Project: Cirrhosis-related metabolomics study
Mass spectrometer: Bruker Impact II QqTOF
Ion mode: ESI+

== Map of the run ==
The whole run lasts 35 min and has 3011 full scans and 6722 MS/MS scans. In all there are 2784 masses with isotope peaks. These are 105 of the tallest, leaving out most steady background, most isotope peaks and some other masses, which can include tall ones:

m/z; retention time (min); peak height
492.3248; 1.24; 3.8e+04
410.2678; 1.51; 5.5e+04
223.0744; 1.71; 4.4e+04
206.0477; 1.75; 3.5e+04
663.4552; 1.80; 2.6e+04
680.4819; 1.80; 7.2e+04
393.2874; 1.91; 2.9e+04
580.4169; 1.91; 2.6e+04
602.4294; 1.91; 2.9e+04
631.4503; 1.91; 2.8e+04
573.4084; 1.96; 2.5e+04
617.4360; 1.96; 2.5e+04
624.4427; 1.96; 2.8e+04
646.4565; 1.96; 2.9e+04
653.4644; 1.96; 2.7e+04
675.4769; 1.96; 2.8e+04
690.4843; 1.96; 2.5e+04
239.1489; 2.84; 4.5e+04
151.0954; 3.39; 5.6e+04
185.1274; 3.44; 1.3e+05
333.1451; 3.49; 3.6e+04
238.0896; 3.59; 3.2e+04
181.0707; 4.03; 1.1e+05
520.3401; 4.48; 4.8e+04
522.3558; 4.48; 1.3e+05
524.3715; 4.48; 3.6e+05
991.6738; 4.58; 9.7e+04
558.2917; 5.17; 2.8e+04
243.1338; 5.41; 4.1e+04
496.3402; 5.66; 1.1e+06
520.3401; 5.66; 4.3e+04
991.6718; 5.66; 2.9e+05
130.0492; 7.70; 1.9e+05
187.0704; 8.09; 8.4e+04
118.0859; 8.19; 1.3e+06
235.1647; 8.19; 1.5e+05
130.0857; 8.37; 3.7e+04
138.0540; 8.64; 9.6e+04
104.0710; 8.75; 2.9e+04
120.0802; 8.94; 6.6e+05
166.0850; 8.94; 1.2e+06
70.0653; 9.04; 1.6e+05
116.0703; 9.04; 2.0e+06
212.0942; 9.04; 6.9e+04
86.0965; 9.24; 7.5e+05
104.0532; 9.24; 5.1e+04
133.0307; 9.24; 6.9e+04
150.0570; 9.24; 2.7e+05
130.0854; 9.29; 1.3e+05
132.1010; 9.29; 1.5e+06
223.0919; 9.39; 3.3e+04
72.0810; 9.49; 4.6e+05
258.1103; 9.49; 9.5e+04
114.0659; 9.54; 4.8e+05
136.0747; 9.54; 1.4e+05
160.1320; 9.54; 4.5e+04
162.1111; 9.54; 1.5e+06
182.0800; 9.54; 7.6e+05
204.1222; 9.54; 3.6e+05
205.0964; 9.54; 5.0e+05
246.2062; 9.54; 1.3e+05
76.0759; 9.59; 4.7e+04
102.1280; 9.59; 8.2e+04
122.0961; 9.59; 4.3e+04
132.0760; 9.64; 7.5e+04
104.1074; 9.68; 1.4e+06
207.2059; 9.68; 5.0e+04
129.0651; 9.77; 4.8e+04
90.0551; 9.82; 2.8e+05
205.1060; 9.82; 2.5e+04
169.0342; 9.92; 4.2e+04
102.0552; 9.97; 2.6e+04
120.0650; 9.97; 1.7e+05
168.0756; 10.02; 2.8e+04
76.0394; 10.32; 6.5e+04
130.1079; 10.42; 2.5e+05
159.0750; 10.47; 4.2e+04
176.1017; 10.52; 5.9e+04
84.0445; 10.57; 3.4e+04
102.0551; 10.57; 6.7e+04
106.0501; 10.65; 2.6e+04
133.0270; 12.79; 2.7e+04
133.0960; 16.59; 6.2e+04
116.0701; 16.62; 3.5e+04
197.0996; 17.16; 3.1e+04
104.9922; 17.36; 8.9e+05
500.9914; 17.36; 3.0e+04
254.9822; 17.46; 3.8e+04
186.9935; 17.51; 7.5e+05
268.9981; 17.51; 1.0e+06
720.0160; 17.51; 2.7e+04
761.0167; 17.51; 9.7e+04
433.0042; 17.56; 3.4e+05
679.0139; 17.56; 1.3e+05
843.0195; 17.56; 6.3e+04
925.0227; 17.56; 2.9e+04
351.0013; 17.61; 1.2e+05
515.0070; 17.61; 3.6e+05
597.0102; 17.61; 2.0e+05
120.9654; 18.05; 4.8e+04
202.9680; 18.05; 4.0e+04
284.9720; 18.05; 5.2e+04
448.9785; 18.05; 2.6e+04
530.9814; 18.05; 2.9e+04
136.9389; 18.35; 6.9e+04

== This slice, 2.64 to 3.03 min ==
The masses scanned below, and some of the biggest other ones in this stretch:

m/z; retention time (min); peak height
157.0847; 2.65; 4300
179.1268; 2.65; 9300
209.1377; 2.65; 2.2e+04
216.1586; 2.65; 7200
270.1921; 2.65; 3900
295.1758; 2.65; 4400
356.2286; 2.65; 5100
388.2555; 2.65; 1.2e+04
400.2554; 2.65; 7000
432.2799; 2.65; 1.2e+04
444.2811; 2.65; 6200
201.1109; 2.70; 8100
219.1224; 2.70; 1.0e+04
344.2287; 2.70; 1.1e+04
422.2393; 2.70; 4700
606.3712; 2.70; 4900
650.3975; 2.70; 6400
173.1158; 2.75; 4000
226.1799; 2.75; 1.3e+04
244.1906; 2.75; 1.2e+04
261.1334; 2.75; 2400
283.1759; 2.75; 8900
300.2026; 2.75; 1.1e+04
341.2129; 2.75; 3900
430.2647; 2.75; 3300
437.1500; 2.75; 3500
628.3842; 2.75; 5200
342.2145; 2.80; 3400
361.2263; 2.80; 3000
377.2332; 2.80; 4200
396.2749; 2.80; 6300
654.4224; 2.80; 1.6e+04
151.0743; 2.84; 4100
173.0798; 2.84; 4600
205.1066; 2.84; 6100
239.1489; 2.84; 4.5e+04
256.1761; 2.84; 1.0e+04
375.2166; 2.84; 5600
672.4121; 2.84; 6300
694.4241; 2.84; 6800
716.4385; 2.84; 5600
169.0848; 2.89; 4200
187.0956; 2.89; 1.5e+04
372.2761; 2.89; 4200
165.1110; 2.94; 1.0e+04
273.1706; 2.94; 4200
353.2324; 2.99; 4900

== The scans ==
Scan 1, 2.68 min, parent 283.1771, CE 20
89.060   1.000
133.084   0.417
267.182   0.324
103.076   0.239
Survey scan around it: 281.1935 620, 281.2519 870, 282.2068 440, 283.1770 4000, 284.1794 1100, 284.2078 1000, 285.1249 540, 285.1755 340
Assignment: [M+H]+ of C12H26O7, probably Hexaethylene glycol, OCCOCCOCCOCCOCCOCCO. Confidence 0.74. Likely class: Organooxygen compounds.
Fragment ions: 133.084 C6H13O3+ (piece *CCOCCOCCO); 103.076 C5H11O2+; 89.060 C4H9O2+ (piece *CCOCCO)
Ranked candidates for C12H26O7 [M+H]+: 74% Hexaethylene glycol, OCCOCCOCCOCCOCCOCCO; 12% COCCOCCOCCOCCOCCOCO; 14% something else

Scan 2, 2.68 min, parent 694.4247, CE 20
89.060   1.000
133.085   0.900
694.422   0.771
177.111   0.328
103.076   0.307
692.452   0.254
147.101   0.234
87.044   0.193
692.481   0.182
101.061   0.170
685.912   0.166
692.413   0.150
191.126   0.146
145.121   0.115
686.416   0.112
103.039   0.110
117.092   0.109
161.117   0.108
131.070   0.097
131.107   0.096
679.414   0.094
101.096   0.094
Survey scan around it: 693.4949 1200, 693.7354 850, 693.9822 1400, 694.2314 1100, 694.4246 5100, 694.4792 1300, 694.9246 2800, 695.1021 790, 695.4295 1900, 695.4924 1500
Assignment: C30H64NO16+; most likely C15H30O8 as [2M+NH4]+. No structure assigned. Another ion of the same compound would help confirm this. Confidence 0.83. The spectrum may be mixed.
Fragment ions: 694.422 precursor; 191.126 C9H19O4+; 177.111 C8H17O4+; 161.117 C8H17O3+; 147.101 C7H15O3+; 145.121 C8H17O2+; 133.085 C6H13O3+; 131.107 C7H15O2+; 131.070 C6H11O3+; 117.092 C6H13O2+; 103.076 C5H11O2+; 103.039 C4H7O3+; 101.096 C6H13O+; 101.061 C5H9O2+; 89.060 C4H9O2+; 87.044 C4H7O2+

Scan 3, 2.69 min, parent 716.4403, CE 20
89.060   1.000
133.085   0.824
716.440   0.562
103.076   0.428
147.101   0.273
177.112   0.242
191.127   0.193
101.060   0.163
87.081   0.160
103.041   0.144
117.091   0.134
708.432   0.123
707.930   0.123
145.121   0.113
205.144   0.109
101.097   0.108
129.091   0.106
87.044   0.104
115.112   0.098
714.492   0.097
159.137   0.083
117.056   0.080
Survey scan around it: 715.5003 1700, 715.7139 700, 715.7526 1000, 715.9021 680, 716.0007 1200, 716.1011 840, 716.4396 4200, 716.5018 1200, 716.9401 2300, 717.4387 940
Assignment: Likely multiply charged ion. Another ion of the same compound would help confirm this. Confidence 0.90. The spectrum may be mixed.

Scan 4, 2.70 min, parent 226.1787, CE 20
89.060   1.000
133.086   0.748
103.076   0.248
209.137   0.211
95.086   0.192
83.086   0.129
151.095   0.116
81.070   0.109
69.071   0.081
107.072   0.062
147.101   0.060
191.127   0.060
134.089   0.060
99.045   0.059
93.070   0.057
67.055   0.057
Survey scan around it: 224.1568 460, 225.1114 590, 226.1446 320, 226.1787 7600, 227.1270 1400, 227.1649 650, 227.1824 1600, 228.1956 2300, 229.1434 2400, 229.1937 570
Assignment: Ion formula probably C13H24NO2+. Confidence 0.69.
Fragment ions: 103.076 C5H11O2+; 99.045 C5H7O2+; 95.086 C7H11+; 93.070 C7H9+; 83.086 C6H11+; 81.070 C6H9+; 69.071 C5H9+; 67.055 C5H7+

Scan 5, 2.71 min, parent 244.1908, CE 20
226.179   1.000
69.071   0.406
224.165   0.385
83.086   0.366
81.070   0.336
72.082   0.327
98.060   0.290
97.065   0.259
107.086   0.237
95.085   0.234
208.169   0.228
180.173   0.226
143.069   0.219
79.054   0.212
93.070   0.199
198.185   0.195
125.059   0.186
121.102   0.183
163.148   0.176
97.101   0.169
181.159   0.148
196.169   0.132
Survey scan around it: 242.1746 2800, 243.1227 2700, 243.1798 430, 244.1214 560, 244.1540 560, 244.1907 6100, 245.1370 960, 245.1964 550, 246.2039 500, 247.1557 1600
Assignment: C13H26NO3+; most likely C13H25NO3 as [M+H]+. No structure assigned. Confidence 0.82.
Fragment ions: 226.179 C13H24NO2+ loss of H2O; 208.169 C13H22NO+ loss of 2 H2O; 198.185 C12H24NO+ loss of CH2O2; 196.169 C12H22NO+ loss of CH4O2; 181.159 C12H21O+ loss of CH5NO2; 180.173 C12H22N+ loss of CH2O2 + H2O; 163.148 C12H19+; 143.069 C7H11O3+; 125.059 C7H9O2+; 121.102 C9H13+; 107.086 C8H11+; 98.060 C5H8NO+; 97.101 C7H13+; 97.065 C6H9O+; 95.085 C7H11+; 93.070 C7H9+; 83.086 C6H11+; 81.070 C6H9+; 79.054 C6H7+; 72.082 C4H10N+; 69.071 C5H9+

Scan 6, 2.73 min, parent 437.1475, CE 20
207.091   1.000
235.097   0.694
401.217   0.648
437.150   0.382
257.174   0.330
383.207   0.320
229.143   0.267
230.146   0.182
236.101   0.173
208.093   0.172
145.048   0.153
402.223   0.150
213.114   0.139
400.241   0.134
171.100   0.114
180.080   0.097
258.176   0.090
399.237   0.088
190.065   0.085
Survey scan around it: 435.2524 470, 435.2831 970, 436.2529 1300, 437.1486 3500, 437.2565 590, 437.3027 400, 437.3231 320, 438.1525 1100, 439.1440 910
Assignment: [M+H]+ of C22H21ClN6O2; a weak lead is Losartan carboxylic acid, CCCCc1nc(Cl)c(C(=O)O)n1Cc1ccc(-c2ccccc2-c2nn[nH]n2)cc1 or something close to it. Confidence 0.58.
Fragment ions: 437.150 precursor; 190.065 C14H8N+
Ranked candidates for C22H21ClN6O2 [M+H]+: 34% Losartan carboxylic acid, CCCCc1nc(Cl)c(C(=O)O)n1Cc1ccc(-c2ccccc2-c2nn[nH]n2)cc1; 66% something else

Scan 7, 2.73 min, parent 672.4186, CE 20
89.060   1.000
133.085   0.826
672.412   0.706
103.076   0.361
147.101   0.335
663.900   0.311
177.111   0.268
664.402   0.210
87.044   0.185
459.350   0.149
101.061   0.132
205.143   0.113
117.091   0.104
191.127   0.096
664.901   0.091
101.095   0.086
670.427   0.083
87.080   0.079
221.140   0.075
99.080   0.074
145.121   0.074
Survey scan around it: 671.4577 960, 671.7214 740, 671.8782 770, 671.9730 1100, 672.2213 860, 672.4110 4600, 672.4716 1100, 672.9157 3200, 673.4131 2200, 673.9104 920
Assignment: Likely multiply charged ion. Another ion of the same compound would help confirm this. Confidence 0.90.

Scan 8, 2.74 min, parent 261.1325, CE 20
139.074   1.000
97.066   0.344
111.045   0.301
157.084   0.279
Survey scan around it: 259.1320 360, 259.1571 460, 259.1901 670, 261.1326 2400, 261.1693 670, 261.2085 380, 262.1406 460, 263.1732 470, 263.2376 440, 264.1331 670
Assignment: C10H22NaO6+; most likely C10H22O6 as [M+Na]+. No structure assigned. Another ion of the same compound would help confirm this. Confidence 0.76.
Fragment ions: 111.045 C6H7O2+; 97.066 C6H9O+

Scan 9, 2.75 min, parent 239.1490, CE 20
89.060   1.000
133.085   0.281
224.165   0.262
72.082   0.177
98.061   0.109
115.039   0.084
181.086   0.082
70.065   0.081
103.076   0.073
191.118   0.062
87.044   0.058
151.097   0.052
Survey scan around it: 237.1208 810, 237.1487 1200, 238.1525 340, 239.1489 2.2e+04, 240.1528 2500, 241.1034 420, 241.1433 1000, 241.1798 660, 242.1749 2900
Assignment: [M+H]+ of C10H22O6; a weak lead is pentaethylene glycol, OCCOCCOCCOCCOCCO or something close to it. Confidence 0.52.
Fragment ions: 151.097 C6H15O4+ loss of C4H8O2; 133.085 C6H13O3+; 115.039 C5H7O3+; 103.076 C5H11O2+; 89.060 C4H9O2+; 87.044 C4H7O2+
Ranked candidates for C10H22O6 [M+H]+: 44% pentaethylene glycol, OCCOCCOCCOCCOCCO; 56% something else

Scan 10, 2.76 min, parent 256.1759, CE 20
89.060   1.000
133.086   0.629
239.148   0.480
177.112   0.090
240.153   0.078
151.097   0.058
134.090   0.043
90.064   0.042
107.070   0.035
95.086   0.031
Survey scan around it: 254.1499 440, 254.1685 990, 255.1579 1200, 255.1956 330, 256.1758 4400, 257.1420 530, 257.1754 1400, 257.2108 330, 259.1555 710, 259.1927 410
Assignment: Comes out with scan 9, and together they fit one molecule, C10H22O6, as [M+H]+ there and [M+NH4]+ here. C10H22O6, seen as [M+NH4]+; assigned to pentaethylene glycol, OCCOCCOCCOCCOCCO. Confidence 0.91. Likely class: Organooxygen compounds.
Fragment ions: 239.148 C10H23O6+ loss of NH3; 177.112 C8H17O4+ (piece *CCOCCOCCOCCO); 151.097 C6H15O4+ (piece *OCCOCCOCCO); 133.086 C6H13O3+ (piece *CCOCCOCCO); 89.060 C4H9O2+ (piece *CCOCCO)
Ranked candidates for C10H22O6 [M+NH4]+: 91% pentaethylene glycol, OCCOCCOCCOCCOCCO; 9% something else

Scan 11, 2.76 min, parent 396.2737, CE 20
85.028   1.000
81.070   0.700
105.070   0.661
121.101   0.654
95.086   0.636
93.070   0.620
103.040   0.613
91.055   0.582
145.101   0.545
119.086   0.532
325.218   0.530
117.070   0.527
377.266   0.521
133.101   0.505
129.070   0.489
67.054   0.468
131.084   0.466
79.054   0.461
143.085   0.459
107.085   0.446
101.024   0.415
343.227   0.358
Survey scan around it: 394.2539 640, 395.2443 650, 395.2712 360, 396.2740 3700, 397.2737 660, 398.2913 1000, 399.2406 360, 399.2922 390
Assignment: C22H38NO5+; most likely C22H34O5 as [M+NH4]+. No structure assigned. Confidence 0.82.
Fragment ions: 343.227 C22H31O3+ loss of 2 H2O + NH3; 325.218 C22H29O2+; 145.101 C11H13+; 143.085 C11H11+; 133.101 C10H13+; 131.084 C10H11+; 129.070 C10H9+; 121.101 C9H13+; 119.086 C9H11+; 117.070 C9H9+; 107.085 C8H11+; 105.070 C8H9+; 103.040 C4H7O3+; 101.024 C4H5O3+; 95.086 C7H11+; 93.070 C7H9+; 91.055 C7H7+; 85.028 C4H5O2+; 81.070 C6H9+; 79.054 C6H7+; 67.054 C5H7+

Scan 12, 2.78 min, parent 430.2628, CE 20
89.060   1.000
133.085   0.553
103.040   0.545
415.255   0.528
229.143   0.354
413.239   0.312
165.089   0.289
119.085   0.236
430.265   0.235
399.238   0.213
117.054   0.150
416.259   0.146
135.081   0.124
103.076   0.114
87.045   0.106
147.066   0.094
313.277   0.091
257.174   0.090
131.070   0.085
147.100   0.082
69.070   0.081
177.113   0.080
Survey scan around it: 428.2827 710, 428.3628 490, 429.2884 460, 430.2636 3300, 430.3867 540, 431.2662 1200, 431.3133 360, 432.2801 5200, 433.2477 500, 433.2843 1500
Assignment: Ion formula probably C18H40NO10+. The call may need more than this one scan. Confidence 0.64.
Fragment ions: 430.265 precursor; 413.239 C18H37O10+ loss of NH3; 229.143 C12H21O4+; 177.113 C8H17O4+; 165.089 C10H13O2+; 147.100 C7H15O3+; 147.066 C6H11O4+; 135.081 C9H11O+; 133.085 C6H13O3+; 131.070 C6H11O3+; 119.085 C9H11+; 117.054 C5H9O3+; 103.076 C5H11O2+; 103.040 C4H7O3+; 89.060 C4H9O2+; 87.045 C4H7O2+; 69.070 C5H9+

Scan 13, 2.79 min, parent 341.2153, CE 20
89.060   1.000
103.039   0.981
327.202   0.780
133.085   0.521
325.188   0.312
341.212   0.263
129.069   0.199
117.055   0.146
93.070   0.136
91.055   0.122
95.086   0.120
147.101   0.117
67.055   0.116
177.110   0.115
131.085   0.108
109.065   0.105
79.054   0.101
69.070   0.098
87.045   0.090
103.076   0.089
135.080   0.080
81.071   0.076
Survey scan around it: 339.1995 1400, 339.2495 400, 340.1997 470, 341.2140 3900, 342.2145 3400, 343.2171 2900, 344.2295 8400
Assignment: Ion formula probably C15H33O8+. The call may need more than this one scan. Confidence 0.54.
Fragment ions: 327.202 C14H31O8+ loss of CH2; 325.188 C14H29O8+ loss of CH4; 177.110 C8H17O4+; 147.101 C7H15O3+; 135.080 C9H11O+; 133.085 C6H13O3+; 131.085 C10H11+; 129.069 C10H9+; 117.055 C5H9O3+; 109.065 C7H9O+; 103.076 C5H11O2+; 103.039 C4H7O3+; 95.086 C7H11+; 93.070 C7H9+; 91.055 C7H7+; 89.060 C4H9O2+; 87.045 C4H7O2+; 81.071 C6H9+; 79.054 C6H7+; 69.070 C5H9+; 67.055 C5H7+
Ranked candidates for C15H32O8 [M+H]+: 30% COCCOCCOCCOCCOCCOCCOCCO; 70% something else

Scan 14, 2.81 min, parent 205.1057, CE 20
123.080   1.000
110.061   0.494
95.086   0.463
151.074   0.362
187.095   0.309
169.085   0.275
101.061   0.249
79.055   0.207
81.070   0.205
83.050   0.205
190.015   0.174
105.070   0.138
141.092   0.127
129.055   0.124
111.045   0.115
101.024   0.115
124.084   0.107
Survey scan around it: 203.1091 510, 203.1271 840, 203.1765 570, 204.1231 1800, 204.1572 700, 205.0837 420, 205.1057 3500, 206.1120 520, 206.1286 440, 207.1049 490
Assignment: C9H17O5+; most likely C9H16O5 as [M+H]+. No structure assigned. Confidence 0.96.
Fragment ions: 187.095 C9H15O4+ loss of H2O; 169.085 C9H13O3+ loss of 2 H2O; 151.074 C9H11O2+ loss of 3 H2O; 141.092 C8H13O2+ loss of CH2O2 + H2O; 129.055 C6H9O3+ loss of C3H8O2; 123.080 C8H11O+; 111.045 C6H7O2+; 105.070 C8H9+; 101.061 C5H9O2+; 101.024 C4H5O3+; 95.086 C7H11+; 83.050 C5H7O+; 81.070 C6H9+; 79.055 C6H7+

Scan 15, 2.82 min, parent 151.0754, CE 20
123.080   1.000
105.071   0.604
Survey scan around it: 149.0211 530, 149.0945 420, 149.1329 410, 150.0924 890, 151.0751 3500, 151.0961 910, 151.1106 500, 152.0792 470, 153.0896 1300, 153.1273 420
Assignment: Appears at about the same time as scan 14, which has this ion among its fragments, so it may be a piece broken off in the ion source. From this scan alone: Composition C9H11O2+; not identified further. Confidence 0.99.
Fragment ions: 123.080 C8H11O+ loss of CO; 105.071 C8H9+ loss of CH2O2

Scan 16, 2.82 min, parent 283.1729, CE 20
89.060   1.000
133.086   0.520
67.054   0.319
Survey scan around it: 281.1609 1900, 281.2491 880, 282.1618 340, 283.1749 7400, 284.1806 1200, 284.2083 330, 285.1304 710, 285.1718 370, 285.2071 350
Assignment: Likely Hexaethylene glycol, OCCOCCOCCOCCOCCOCCO or a close isomer (C12H26O7, [M+H]+). Confidence 0.78.
Fragment ions: 133.086 C6H13O3+; 89.060 C4H9O2+; 67.054 C5H7+
Ranked candidates for C12H26O7 [M+H]+: 30% Hexaethylene glycol, OCCOCCOCCOCCOCCOCCO; 70% something else

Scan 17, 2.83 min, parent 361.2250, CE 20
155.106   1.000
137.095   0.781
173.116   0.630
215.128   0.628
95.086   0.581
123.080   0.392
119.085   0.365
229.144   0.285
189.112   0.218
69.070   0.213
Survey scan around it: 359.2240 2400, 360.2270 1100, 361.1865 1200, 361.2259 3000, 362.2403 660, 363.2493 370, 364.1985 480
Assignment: C18H33O7+; most likely C18H32O7 as [M+H]+. No structure assigned. Confidence 0.92.
Fragment ions: 229.144 C12H21O4+; 215.128 C11H19O4+; 189.112 C9H17O4+; 173.116 C9H17O3+; 155.106 C9H15O2+; 137.095 C9H13O+; 123.080 C8H11O+; 119.085 C9H11+; 95.086 C7H11+; 69.070 C5H9+

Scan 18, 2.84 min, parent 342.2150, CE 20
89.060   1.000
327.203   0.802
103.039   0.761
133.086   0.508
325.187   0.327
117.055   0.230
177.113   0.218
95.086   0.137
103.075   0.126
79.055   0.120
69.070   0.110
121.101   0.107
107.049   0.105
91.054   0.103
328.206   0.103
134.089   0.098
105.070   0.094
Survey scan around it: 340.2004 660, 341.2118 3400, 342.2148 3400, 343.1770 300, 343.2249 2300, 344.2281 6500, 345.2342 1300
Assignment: C14H32NO8+; most likely C14H28O8 as [M+NH4]+. No structure assigned. Confidence 0.91.
Fragment ions: 325.187 C14H29O8+ loss of NH3; 177.113 C8H17O4+; 133.086 C6H13O3+; 121.101 C9H13+; 117.055 C5H9O3+; 107.049 C7H7O+; 105.070 C8H9+; 103.075 C5H11O2+; 103.039 C4H7O3+; 95.086 C7H11+; 91.054 C7H7+; 89.060 C4H9O2+; 79.055 C6H7+; 69.070 C5H9+
Ranked candidates: 12% OCCOCCOC=COCCOCCOCCOCCO as [M+NH4]+ (in silico); 7% CCOC(=O)COCCOCCOCCOCCOCCO as [M+NH4]+; 4% NOCCOCCOCCOCCOCCOCCOCCO as [M+H]+; 77% something else

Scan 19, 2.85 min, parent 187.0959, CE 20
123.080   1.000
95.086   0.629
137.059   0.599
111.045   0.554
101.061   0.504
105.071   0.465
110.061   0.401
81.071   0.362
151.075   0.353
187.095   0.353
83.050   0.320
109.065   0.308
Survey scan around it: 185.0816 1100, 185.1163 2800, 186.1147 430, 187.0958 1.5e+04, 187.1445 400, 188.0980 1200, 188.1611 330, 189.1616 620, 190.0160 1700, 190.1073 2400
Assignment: Appears at about the same time as scan 14, and the two masses fit one molecule, C9H16O5, as [M+H]+ there and [M+H-H2O]+ here. The ion is then C9H15O4+.
Fragment ions: 187.095 precursor; 151.075 C9H11O2+ loss of 2 H2O; 137.059 C8H9O2+; 123.080 C8H11O+ loss of CH2O2 + H2O; 111.045 C6H7O2+ loss of C3H8O2; 109.065 C7H9O+ loss of C2H6O3; 105.071 C8H9+; 101.061 C5H9O2+ loss of C4H6O2; 95.086 C7H11+ loss of C2H4O4; 83.050 C5H7O+; 81.071 C6H9+

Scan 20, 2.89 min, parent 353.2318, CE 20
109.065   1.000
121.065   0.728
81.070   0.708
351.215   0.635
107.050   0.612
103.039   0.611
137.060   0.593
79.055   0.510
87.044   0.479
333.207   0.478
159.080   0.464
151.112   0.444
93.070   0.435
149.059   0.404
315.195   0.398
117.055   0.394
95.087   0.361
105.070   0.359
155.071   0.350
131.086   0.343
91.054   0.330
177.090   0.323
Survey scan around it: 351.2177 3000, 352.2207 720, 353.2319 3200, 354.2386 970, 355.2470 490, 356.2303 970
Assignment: Ion formula probably C20H33O5+. Confidence 0.66.
Fragment ions: 177.090 C11H13O2+; 159.080 C11H11O+; 155.071 C8H11O3+; 151.112 C10H15O+; 149.059 C9H9O2+; 137.060 C8H9O2+; 131.086 C10H11+; 121.065 C8H9O+; 117.055 C5H9O3+; 109.065 C7H9O+; 107.050 C7H7O+; 105.070 C8H9+; 103.039 C4H7O3+; 95.087 C7H11+; 93.070 C7H9+; 91.054 C7H7+; 87.044 C4H7O2+; 81.070 C6H9+; 79.055 C6H7+

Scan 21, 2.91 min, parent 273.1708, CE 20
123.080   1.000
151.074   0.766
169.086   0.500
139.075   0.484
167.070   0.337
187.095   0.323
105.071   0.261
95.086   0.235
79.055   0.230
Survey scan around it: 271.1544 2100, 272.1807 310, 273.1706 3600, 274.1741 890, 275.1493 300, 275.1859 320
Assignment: Ion formula probably C14H25O5+. A better scan would help confirm this. Confidence 0.72.
Fragment ions: 187.095 C9H15O4+ loss of C5H10O; 169.086 C9H13O3+; 139.075 C8H11O2+; 123.080 C8H11O+; 105.071 C8H9+; 95.086 C7H11+; 79.055 C6H7+

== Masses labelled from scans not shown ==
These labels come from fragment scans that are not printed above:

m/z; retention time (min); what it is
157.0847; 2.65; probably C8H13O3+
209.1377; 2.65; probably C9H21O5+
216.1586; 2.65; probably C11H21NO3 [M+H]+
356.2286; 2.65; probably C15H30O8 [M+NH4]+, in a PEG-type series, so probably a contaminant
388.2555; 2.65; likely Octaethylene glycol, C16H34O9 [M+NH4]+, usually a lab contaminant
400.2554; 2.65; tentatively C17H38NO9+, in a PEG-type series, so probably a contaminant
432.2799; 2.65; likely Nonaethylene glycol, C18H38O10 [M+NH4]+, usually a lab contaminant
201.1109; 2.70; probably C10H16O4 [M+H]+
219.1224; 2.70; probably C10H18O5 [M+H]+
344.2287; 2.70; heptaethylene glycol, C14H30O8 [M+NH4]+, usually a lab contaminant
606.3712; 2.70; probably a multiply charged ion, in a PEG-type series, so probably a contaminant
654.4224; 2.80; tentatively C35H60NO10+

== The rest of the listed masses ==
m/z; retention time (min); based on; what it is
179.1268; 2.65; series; likely a PEG-type polymer or detergent, in a series with steps of C2H4O
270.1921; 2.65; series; likely a PEG-type polymer or detergent, in a series with steps of C2H4O
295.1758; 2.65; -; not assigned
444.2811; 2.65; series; likely a PEG-type polymer or detergent, in a series with steps of C2H4O
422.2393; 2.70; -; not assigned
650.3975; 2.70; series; likely a PEG-type polymer or detergent, in a series with steps of C2H4O
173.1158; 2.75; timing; probably an in-source fragment of the molecule that gives 361.2263 (C18H32O7)
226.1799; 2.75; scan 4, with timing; C13H24NO2+, probably an in-source fragment of the molecule that gives 244.1906 (C13H25NO3)
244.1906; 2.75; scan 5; probably C13H25NO3 [M+H]+
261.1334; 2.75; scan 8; probably C10H22O6 [M+Na]+
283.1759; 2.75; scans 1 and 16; likely Hexaethylene glycol, C12H26O7 [M+H]+, usually a lab contaminant
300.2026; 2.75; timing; probably [M+NH4]+ of the molecule that gives 283.1759 (likely Hexaethylene glycol), usually a lab contaminant
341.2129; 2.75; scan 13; tentatively C15H33O8+
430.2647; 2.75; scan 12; tentatively C18H40NO10+
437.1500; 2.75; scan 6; tentatively Losartan carboxylic acid or an isomer, C22H21ClN6O2 [M+H]+
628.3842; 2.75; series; likely a PEG-type polymer or detergent, in a series with steps of C2H4O
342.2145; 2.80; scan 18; probably C14H28O8 [M+NH4]+
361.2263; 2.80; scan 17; probably C18H32O7 [M+H]+
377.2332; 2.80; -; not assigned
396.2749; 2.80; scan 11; probably C22H34O5 [M+NH4]+
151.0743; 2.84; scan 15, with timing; C9H11O2+, probably an in-source fragment of the molecule that gives 205.1066 (C9H16O5)
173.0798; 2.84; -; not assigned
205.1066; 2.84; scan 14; probably C9H16O5 [M+H]+
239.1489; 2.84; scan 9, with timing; probably [M+H]+ of the molecule that gives 256.1761 (pentaethylene glycol), usually a lab contaminant
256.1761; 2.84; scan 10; pentaethylene glycol, C10H22O6 [M+NH4]+, usually a lab contaminant
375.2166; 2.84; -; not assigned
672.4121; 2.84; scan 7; probably a multiply charged ion, in a PEG-type series, so probably a contaminant
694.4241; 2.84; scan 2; probably C15H30O8 [2M+NH4]+ (the spectrum may be mixed), in a PEG-type series, so probably a contaminant
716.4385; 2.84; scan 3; probably a multiply charged ion, in a PEG-type series, so probably a contaminant
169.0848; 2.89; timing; probably [M+H-2H2O]+ of the molecule that gives 205.1066 (C9H16O5)
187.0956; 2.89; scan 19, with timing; probably [M+H-H2O]+ of the molecule that gives 205.1066 (C9H16O5)
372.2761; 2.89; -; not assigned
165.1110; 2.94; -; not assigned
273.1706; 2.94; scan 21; tentatively C14H25O5+
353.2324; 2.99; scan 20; tentatively C20H33O5+

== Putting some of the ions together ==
- At 2.75 min, 2 masses probably come from one molecule, likely Hexaethylene glycol (C12H26O7), usually a lab contaminant: 283.1759 [M+H]+ and 300.2026 [M+NH4]+.
- At 2.75 min, 2 masses probably come from one molecule, C13H25NO3: 244.1906 [M+H]+ and 226.1799 fragment.
- At 2.80 min, 2 masses probably come from one molecule, C18H32O7: 361.2263 [M+H]+ and 173.1158 fragment.
- At 2.84 min, 2 masses probably come from one molecule, pentaethylene glycol (C10H22O6), usually a lab contaminant: 256.1761 [M+NH4]+ and 239.1489 [M+H]+.
- At 2.84 min, 4 masses probably come from one molecule, C9H16O5: 205.1066 [M+H]+, 187.0956 [M+H-H2O]+, 169.0848 [M+H-2H2O]+ and 151.0743 fragment.